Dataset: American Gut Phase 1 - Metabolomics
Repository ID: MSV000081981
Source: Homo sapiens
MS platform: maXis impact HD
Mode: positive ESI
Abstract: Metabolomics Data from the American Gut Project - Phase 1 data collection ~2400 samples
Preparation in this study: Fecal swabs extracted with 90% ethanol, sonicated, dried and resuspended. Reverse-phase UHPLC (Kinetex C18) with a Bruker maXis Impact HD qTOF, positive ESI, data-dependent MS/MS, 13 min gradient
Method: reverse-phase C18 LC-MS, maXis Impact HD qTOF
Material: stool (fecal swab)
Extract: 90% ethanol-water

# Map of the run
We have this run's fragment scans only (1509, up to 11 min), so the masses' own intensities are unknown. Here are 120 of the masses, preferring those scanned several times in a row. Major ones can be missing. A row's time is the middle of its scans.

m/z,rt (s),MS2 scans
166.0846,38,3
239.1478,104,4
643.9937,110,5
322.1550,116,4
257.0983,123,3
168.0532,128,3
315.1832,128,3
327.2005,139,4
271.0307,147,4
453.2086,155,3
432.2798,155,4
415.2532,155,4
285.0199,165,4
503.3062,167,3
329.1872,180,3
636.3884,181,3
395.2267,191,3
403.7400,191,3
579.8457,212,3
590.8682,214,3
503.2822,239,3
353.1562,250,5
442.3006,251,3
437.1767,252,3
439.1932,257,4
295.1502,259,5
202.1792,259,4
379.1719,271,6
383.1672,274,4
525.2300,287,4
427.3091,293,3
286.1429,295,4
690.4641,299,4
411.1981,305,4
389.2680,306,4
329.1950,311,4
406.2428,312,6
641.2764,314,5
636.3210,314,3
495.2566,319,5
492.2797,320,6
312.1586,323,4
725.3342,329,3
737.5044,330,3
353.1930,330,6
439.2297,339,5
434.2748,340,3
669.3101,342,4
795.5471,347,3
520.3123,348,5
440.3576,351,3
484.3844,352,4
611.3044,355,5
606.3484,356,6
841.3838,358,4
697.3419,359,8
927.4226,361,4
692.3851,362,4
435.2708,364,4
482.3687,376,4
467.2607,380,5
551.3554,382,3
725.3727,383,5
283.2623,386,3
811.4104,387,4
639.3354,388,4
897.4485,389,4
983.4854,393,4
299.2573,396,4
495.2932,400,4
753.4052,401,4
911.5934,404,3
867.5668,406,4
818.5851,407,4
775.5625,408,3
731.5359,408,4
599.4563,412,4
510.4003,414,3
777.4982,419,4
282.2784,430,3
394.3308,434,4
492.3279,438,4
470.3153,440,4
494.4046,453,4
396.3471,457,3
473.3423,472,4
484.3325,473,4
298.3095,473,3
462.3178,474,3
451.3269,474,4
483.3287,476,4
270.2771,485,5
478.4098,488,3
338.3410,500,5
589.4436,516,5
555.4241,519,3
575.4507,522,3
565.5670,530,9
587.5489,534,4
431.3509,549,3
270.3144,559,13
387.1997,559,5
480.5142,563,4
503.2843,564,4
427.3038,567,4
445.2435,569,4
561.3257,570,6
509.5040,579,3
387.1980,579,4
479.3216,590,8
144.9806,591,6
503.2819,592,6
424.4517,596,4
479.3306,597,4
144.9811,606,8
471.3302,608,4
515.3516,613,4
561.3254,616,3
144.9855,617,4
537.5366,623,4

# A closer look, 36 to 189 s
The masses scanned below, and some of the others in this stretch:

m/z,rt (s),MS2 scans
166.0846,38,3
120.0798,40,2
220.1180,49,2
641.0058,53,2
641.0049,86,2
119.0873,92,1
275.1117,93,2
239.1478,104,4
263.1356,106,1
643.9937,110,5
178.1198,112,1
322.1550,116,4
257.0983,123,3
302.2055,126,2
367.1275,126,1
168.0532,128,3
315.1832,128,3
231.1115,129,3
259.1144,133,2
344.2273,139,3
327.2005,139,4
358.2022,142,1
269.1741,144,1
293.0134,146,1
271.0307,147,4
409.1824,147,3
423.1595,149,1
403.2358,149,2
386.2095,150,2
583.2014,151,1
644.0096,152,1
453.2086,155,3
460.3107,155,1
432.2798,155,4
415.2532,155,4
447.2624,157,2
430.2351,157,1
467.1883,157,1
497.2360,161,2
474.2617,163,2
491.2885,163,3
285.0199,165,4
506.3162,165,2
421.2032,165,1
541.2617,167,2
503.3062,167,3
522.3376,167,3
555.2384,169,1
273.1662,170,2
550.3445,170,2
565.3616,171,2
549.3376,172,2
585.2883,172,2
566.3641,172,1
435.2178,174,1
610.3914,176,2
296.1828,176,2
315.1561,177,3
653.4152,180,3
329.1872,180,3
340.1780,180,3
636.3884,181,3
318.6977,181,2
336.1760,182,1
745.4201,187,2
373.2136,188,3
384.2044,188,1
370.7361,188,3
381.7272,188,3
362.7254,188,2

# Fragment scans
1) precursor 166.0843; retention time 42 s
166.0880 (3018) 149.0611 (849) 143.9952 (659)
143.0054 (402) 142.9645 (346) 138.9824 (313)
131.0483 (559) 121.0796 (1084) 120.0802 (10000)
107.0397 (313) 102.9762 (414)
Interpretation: Ion formula probably C7H13NNaO2+. This scan alone may not settle the call.

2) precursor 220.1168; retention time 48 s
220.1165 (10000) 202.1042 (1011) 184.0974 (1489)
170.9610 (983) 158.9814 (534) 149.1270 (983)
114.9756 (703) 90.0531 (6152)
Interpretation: Composition C9H18NO5+; not identified further. This scan alone may not settle the call.

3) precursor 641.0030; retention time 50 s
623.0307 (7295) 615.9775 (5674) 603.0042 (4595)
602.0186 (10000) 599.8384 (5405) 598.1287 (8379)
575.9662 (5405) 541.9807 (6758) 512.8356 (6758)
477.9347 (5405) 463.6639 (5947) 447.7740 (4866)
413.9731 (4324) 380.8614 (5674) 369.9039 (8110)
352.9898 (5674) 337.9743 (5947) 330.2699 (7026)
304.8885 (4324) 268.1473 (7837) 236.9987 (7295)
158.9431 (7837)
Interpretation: Reads as inorganic or metal-containing ion. Estimated probability 0.65.

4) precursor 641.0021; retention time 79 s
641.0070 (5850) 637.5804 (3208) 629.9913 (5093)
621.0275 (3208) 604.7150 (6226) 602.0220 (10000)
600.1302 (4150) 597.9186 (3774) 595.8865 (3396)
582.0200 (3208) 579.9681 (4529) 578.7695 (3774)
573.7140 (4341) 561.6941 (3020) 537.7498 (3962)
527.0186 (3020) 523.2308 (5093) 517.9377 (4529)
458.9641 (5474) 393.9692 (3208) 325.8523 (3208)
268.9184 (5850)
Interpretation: Reads as inorganic or metal-containing ion. Estimated probability 0.65.

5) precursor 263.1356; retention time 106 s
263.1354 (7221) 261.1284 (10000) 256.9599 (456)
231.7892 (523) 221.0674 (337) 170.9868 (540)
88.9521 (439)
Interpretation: Ion formula probably C12H20N2NaO3+. Another ion of the same compound would help confirm this.

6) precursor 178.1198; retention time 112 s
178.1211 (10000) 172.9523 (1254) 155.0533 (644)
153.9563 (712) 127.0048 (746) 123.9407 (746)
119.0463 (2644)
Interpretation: Ion formula probably C9H17NNaO+. Another ion of the same compound would help confirm this.

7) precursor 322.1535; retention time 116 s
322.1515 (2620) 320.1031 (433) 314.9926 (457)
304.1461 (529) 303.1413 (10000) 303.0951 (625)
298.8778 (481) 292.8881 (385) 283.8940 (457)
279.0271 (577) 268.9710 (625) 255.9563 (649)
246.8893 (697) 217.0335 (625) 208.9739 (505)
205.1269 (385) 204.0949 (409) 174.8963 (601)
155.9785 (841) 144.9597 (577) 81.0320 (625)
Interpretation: Ion formula probably C19H20N3O2+. This scan alone may not settle the call.

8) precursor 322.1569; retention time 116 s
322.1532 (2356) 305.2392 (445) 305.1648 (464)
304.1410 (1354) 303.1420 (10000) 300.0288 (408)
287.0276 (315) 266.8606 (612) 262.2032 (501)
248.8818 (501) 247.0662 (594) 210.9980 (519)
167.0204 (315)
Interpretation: Ion formula probably C19H20N3O2+. This scan alone may not settle the call.

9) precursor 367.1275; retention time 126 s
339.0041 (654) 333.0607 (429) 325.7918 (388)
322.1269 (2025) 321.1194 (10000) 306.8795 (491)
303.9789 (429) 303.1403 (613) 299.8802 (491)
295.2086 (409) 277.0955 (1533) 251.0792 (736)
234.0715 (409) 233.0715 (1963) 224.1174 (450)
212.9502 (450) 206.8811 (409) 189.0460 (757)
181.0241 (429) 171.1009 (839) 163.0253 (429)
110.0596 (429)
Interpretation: Ion C18H18F3N2O3+, likely [M+H]+ of C18H17F3N2O3; structure open. This scan alone may not settle the call. Estimated probability 0.80.
Possible structures for C18H17F3N2O3 [M+H]+ (probability): 25% Ridogrel, O=C(O)CCCCON=C(c1cccnc1)c1cccc(C(F)(F)F)c1; 75% something else
Peak formulas, by exact mass: m/z 110.0596 C6H8NO+; m/z 171.1009 C9H15O3+ (C9H3F3N2 lost); m/z 251.0792 C13H10F3N2+ (C5H8O3 lost); m/z 277.0955 C15H12F3N2+ (C3H6O3 lost); m/z 321.1194 C17H16F3N2O+ (CH2O2 lost); m/z 322.1269 C17H17F3N2O+•

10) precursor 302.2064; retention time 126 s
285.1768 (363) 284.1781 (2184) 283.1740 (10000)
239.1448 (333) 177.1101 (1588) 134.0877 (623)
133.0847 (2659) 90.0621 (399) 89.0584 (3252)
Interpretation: Likely magnesium adduct ion: MgC16H31O2Na+. Estimated probability 0.53.

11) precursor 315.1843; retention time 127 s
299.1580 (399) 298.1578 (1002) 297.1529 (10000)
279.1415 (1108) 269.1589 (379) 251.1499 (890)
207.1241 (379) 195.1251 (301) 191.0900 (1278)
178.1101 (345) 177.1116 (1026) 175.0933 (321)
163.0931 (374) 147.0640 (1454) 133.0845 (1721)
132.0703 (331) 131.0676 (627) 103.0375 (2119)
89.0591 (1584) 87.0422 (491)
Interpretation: Likely magnesium adduct ion: MgC15H31O3S+. Estimated probability 0.50.

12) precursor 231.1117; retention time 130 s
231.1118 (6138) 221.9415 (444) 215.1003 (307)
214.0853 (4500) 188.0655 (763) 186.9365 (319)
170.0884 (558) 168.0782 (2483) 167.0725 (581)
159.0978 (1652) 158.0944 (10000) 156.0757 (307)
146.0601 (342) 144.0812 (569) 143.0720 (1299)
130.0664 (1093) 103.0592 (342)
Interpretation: Composition C13H15N2O2+; not identified further. This scan alone may not settle the call. Much of the strong signal is not assigned to this ion.

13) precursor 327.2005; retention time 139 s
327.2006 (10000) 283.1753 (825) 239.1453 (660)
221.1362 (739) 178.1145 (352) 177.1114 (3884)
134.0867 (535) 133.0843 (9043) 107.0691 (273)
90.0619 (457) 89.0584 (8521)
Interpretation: Composition C14H31O8+; not identified further. This scan alone may not settle the call.

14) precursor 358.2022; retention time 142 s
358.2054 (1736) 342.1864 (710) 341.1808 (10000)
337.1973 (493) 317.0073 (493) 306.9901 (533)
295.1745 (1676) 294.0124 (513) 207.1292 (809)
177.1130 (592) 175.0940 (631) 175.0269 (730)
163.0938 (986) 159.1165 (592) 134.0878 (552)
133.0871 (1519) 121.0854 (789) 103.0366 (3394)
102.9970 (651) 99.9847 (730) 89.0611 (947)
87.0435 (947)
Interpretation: Ion formula probably C21H28NO4+.

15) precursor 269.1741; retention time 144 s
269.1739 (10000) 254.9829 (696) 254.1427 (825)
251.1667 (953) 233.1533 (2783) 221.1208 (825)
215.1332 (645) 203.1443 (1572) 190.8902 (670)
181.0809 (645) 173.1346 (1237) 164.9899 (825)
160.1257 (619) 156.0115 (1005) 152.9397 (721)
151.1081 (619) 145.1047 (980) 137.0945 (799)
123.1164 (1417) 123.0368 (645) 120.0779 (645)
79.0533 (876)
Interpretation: Composition C15H25O4+; not identified further.

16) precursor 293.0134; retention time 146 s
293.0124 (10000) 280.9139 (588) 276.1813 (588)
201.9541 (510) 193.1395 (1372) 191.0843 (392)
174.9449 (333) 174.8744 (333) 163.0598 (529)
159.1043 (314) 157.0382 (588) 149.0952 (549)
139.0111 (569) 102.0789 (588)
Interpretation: Ion formula probably C9H10N4NaO2S2+. This scan alone may not settle the call.

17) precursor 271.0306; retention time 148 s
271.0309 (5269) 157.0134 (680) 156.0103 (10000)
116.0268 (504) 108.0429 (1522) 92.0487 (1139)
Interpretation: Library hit: sulfamethizole; C9H10N4O2S2; [M+H]+; Cc1nnc(NS(=O)(=O)c2ccc(N)cc2)s1. (Benzenoids / Benzene and substituted derivatives).
Peak formulas, by exact mass: m/z 92.0487 C6H6N+ (piece *c1ccc(N)cc1); m/z 108.0429 C4H4N4+•; m/z 116.0268 C3H6N3S+ (C6H5NO2S lost); m/z 156.0103 C6H6NO2S+ (piece *S(=O)(=O)c1ccc(N)cc1); m/z 271.0309 precursor

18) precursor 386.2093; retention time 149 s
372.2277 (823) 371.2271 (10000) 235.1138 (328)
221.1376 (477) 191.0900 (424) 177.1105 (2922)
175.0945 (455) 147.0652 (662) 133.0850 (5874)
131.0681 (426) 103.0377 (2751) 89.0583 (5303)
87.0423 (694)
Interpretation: Likely magnesium adduct ion: MgC13H34N2O9+. Estimated probability 0.74.

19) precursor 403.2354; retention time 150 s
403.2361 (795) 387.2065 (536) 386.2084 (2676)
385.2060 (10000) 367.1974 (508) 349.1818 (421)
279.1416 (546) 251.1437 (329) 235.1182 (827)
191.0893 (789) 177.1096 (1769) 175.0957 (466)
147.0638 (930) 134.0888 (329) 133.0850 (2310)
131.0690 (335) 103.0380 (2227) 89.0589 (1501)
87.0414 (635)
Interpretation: Likely magnesium adduct ion: MgC14H36N4O6Na+. Estimated probability 0.73.

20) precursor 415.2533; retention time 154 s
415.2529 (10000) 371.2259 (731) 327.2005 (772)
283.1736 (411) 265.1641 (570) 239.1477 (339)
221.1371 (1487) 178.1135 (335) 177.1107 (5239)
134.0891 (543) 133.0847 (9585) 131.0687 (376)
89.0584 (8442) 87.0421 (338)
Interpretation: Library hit: Nonaethylene glycol; C18H38O10; [M+H]+; OCCOCCOCCOCCOCCOCCOCCOCCOCCO. (Organic oxygen compounds / Organooxygen compounds).
Peak formulas, by exact mass: m/z 133.0847 C6H13O3+ (piece *CCOCCOCCO); m/z 177.1107 C8H17O4+ (piece *CCOCCOCCOCCO); m/z 221.1371 C10H21O5+ (piece *CCOCCOCCOCCOCCO); m/z 239.1477 C10H23O6+ (piece *OCCOCCOCCOCCOCCO); m/z 265.1641 C12H25O6+ (piece *CCOCCOCCOCCOCCOCCO); m/z 283.1736 C12H27O7+ (piece *OCCOCCOCCOCCOCCOCCO); m/z 327.2005 C14H31O8+ (piece *OCCOCCOCCOCCOCCOCCOCCO); m/z 371.2259 C16H35O9+ (C2H4O lost); m/z 415.2529 precursor

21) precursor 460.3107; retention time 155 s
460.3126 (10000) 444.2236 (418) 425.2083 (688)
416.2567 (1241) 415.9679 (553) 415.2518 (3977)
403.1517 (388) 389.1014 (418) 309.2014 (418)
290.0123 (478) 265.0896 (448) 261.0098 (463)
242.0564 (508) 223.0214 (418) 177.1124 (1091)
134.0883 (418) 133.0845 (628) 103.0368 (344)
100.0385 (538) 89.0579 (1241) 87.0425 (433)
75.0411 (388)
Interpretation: Losses from the precursor: C2H7N to 415.2518. Fragments with one fitting formula: 100.0385 C4H6NO2+. Formula: undetermined. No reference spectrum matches.

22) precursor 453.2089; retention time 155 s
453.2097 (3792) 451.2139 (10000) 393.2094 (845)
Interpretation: Appears at about the same time as scan 20, and together they fit one molecule, C18H38O10, as [M+H]+ there and [M+K]+ here. The ion is then C18H38KO10+.

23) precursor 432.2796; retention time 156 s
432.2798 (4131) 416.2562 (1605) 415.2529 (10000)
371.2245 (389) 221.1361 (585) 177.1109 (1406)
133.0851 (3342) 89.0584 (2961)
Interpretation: Elutes with scan 20, and together they fit one molecule, C18H38O10, as [M+H]+ there and [M+NH4]+ here. Tentatively Nonaethylene glycol, OCCOCCOCCOCCOCCOCCOCCOCCOCCO (C18H38O10, [M+NH4]+). Another ion of the same compound would help confirm this. Estimated probability 0.56.
Peak formulas, by exact mass: m/z 133.0851 C6H13O3+; m/z 177.1109 C8H17O4+; m/z 415.2529 C18H39O10+ (NH3 lost); m/z 432.2798 precursor

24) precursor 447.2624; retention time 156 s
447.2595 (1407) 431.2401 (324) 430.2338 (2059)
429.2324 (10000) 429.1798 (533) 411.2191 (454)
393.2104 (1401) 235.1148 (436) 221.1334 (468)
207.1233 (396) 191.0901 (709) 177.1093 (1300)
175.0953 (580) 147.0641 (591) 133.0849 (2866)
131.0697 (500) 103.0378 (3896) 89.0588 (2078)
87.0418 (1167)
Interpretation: Fragments with one fitting formula: 103.0378 C4H7O3+, 89.0588 C4H9O2+. Often a marker: 89.0588 (polyethylene glycol unit); isomers are possible. Formula: undetermined. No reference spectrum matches.

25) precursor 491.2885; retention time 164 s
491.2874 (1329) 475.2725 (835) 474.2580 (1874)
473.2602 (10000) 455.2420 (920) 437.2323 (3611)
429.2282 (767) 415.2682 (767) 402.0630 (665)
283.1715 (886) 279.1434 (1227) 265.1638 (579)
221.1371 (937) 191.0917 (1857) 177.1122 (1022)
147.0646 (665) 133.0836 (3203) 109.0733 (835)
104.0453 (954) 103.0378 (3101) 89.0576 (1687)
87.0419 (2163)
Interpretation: Ion formula probably C28H44O5P+. The call may need more than this one scan. Much of the strong signal is not assigned to this ion.

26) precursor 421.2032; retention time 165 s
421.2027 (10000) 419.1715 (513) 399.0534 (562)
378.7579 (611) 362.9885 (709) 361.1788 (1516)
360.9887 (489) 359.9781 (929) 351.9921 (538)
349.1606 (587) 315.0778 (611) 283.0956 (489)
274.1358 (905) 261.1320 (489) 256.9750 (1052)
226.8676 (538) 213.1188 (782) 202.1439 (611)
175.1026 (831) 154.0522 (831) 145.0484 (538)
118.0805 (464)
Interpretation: Ion formula probably C17H34NaO10+. Another ion of the same compound would help confirm this.

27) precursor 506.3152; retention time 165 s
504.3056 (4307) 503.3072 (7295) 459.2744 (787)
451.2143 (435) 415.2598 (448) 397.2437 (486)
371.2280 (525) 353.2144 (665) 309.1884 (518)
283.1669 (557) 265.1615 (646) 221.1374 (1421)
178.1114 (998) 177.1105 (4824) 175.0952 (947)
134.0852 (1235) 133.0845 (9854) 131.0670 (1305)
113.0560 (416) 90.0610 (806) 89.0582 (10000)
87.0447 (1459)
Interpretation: Ion formula probably C21H48NO12+. This scan alone may not settle the call.

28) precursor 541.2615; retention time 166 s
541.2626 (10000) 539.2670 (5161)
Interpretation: Ion formula probably C22H46KO12+. Another ion of the same compound would help confirm this.

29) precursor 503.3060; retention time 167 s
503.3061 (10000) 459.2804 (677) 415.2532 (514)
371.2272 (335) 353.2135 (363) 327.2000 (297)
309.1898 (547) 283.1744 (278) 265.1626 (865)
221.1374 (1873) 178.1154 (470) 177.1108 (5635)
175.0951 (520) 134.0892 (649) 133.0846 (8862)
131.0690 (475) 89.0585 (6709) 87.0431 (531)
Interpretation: Composition C22H47O12+; not identified further.

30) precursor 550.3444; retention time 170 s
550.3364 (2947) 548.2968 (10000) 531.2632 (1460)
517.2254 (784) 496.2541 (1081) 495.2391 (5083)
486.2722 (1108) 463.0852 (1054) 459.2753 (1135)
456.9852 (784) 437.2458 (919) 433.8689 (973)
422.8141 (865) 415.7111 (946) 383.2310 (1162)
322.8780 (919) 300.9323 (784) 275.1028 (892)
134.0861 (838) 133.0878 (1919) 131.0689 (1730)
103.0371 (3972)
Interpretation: Ion formula probably C23H52NO13+. This scan alone may not settle the call. Much of the strong signal is not assigned to this ion.

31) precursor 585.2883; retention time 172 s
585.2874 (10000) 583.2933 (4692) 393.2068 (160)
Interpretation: Ion formula probably C24H50KO13+. This scan alone may not settle the call.

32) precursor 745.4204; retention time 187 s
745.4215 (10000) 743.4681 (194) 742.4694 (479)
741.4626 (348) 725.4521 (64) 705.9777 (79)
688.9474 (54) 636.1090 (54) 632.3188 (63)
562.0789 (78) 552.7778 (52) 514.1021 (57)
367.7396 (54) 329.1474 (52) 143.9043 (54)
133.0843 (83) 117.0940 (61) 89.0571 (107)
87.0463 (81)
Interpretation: Ion formula probably C32H66NaO17+. This scan alone may not settle the call.

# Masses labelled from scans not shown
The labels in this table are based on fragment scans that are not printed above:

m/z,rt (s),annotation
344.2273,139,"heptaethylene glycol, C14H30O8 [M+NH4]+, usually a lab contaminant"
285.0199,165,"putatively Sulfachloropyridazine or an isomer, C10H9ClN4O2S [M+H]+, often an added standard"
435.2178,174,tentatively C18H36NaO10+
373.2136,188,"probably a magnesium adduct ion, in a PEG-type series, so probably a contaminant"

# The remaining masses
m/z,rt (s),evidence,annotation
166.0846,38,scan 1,tentatively C7H13NNaO2+
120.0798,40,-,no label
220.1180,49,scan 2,probably C9H18NO5+
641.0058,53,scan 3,probably an inorganic or metal-containing ion
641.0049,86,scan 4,probably an inorganic or metal-containing ion
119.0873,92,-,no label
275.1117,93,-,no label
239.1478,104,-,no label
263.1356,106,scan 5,tentatively C12H20N2NaO3+
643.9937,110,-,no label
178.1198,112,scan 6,tentatively C9H17NNaO+
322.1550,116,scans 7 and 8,tentatively C19H20N3O2+
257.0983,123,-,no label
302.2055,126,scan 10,probably a magnesium adduct ion
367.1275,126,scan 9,probably C18H17F3N2O3 [M+H]+
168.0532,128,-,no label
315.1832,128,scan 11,probably a magnesium adduct ion
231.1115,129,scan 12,probably C13H15N2O2+ (the spectrum may be mixed)
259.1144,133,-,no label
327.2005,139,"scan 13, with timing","probably [M+H]+ of the molecule that gives 344.2273 (heptaethylene glycol), usually a lab contaminant"
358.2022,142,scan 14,tentatively C21H28NO4+
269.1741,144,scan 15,probably C15H25O4+
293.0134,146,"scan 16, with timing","probably [M+Na]+ of the molecule that gives 271.0307 (putatively sulfamethizole), often an added standard"
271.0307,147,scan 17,"putatively sulfamethizole, C9H10N4O2S2 [M+H]+, often an added standard"
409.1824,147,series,"likely a PEG-type polymer or detergent, in a series 44.026 Da apart in neutral mass"
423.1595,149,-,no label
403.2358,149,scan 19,probably a magnesium adduct ion
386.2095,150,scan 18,probably a magnesium adduct ion
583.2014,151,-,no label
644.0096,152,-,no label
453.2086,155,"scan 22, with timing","probably [M+K]+ of the molecule that gives 415.2532 (putatively Nonaethylene glycol), usually a lab contaminant"
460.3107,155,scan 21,no label
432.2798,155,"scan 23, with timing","probably [M+NH4]+ of the molecule that gives 415.2532 (putatively Nonaethylene glycol), usually a lab contaminant"
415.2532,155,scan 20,"putatively Nonaethylene glycol, C18H38O10 [M+H]+, usually a lab contaminant"
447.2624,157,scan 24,no label
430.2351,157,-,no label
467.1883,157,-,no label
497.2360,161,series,"likely a PEG-type polymer or detergent, in a series 44.026 Da apart in neutral mass"
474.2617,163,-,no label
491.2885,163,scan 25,tentatively C28H44O5P+ (the spectrum may be mixed)
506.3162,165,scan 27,tentatively C21H48NO12+
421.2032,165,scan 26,tentatively C17H34NaO10+
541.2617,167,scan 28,"tentatively C22H46KO12+, in a PEG-type series, so probably a contaminant"
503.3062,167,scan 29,probably C22H47O12+
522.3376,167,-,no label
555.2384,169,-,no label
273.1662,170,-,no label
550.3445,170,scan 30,tentatively C23H52NO13+ (the spectrum may be mixed)
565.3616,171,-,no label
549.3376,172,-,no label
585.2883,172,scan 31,"tentatively C24H50KO13+, in a PEG-type series, so probably a contaminant"
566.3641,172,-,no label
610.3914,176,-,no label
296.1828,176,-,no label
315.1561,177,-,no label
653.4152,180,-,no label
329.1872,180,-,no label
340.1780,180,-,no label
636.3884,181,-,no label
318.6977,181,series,"likely a PEG-type polymer or detergent, in a series 44.026 Da apart in neutral mass"
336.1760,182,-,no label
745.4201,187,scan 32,tentatively C32H66NaO17+
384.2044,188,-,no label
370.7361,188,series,"likely a PEG-type polymer or detergent, in a series 44.026 Da apart in neutral mass"
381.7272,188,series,"likely a PEG-type polymer or detergent, in a series 44.026 Da apart in neutral mass"
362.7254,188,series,"likely a PEG-type polymer or detergent, in a series 44.026 Da apart in neutral mass"

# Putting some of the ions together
- At 139 s, 2 masses probably come from one molecule, heptaethylene glycol (C14H30O8), usually a lab contaminant: 344.2273 [M+NH4]+ and 327.2005 [M+H]+.
- At 147 s, 2 masses probably come from one molecule, putatively sulfamethizole (C9H10N4O2S2), often an added standard: 271.0307 [M+H]+ and 293.0134 [M+Na]+.
- At 155 s, 3 masses probably come from one molecule, putatively Nonaethylene glycol (C18H38O10), usually a lab contaminant: 415.2532 [M+H]+, 432.2798 [M+NH4]+ and 453.2086 [M+K]+.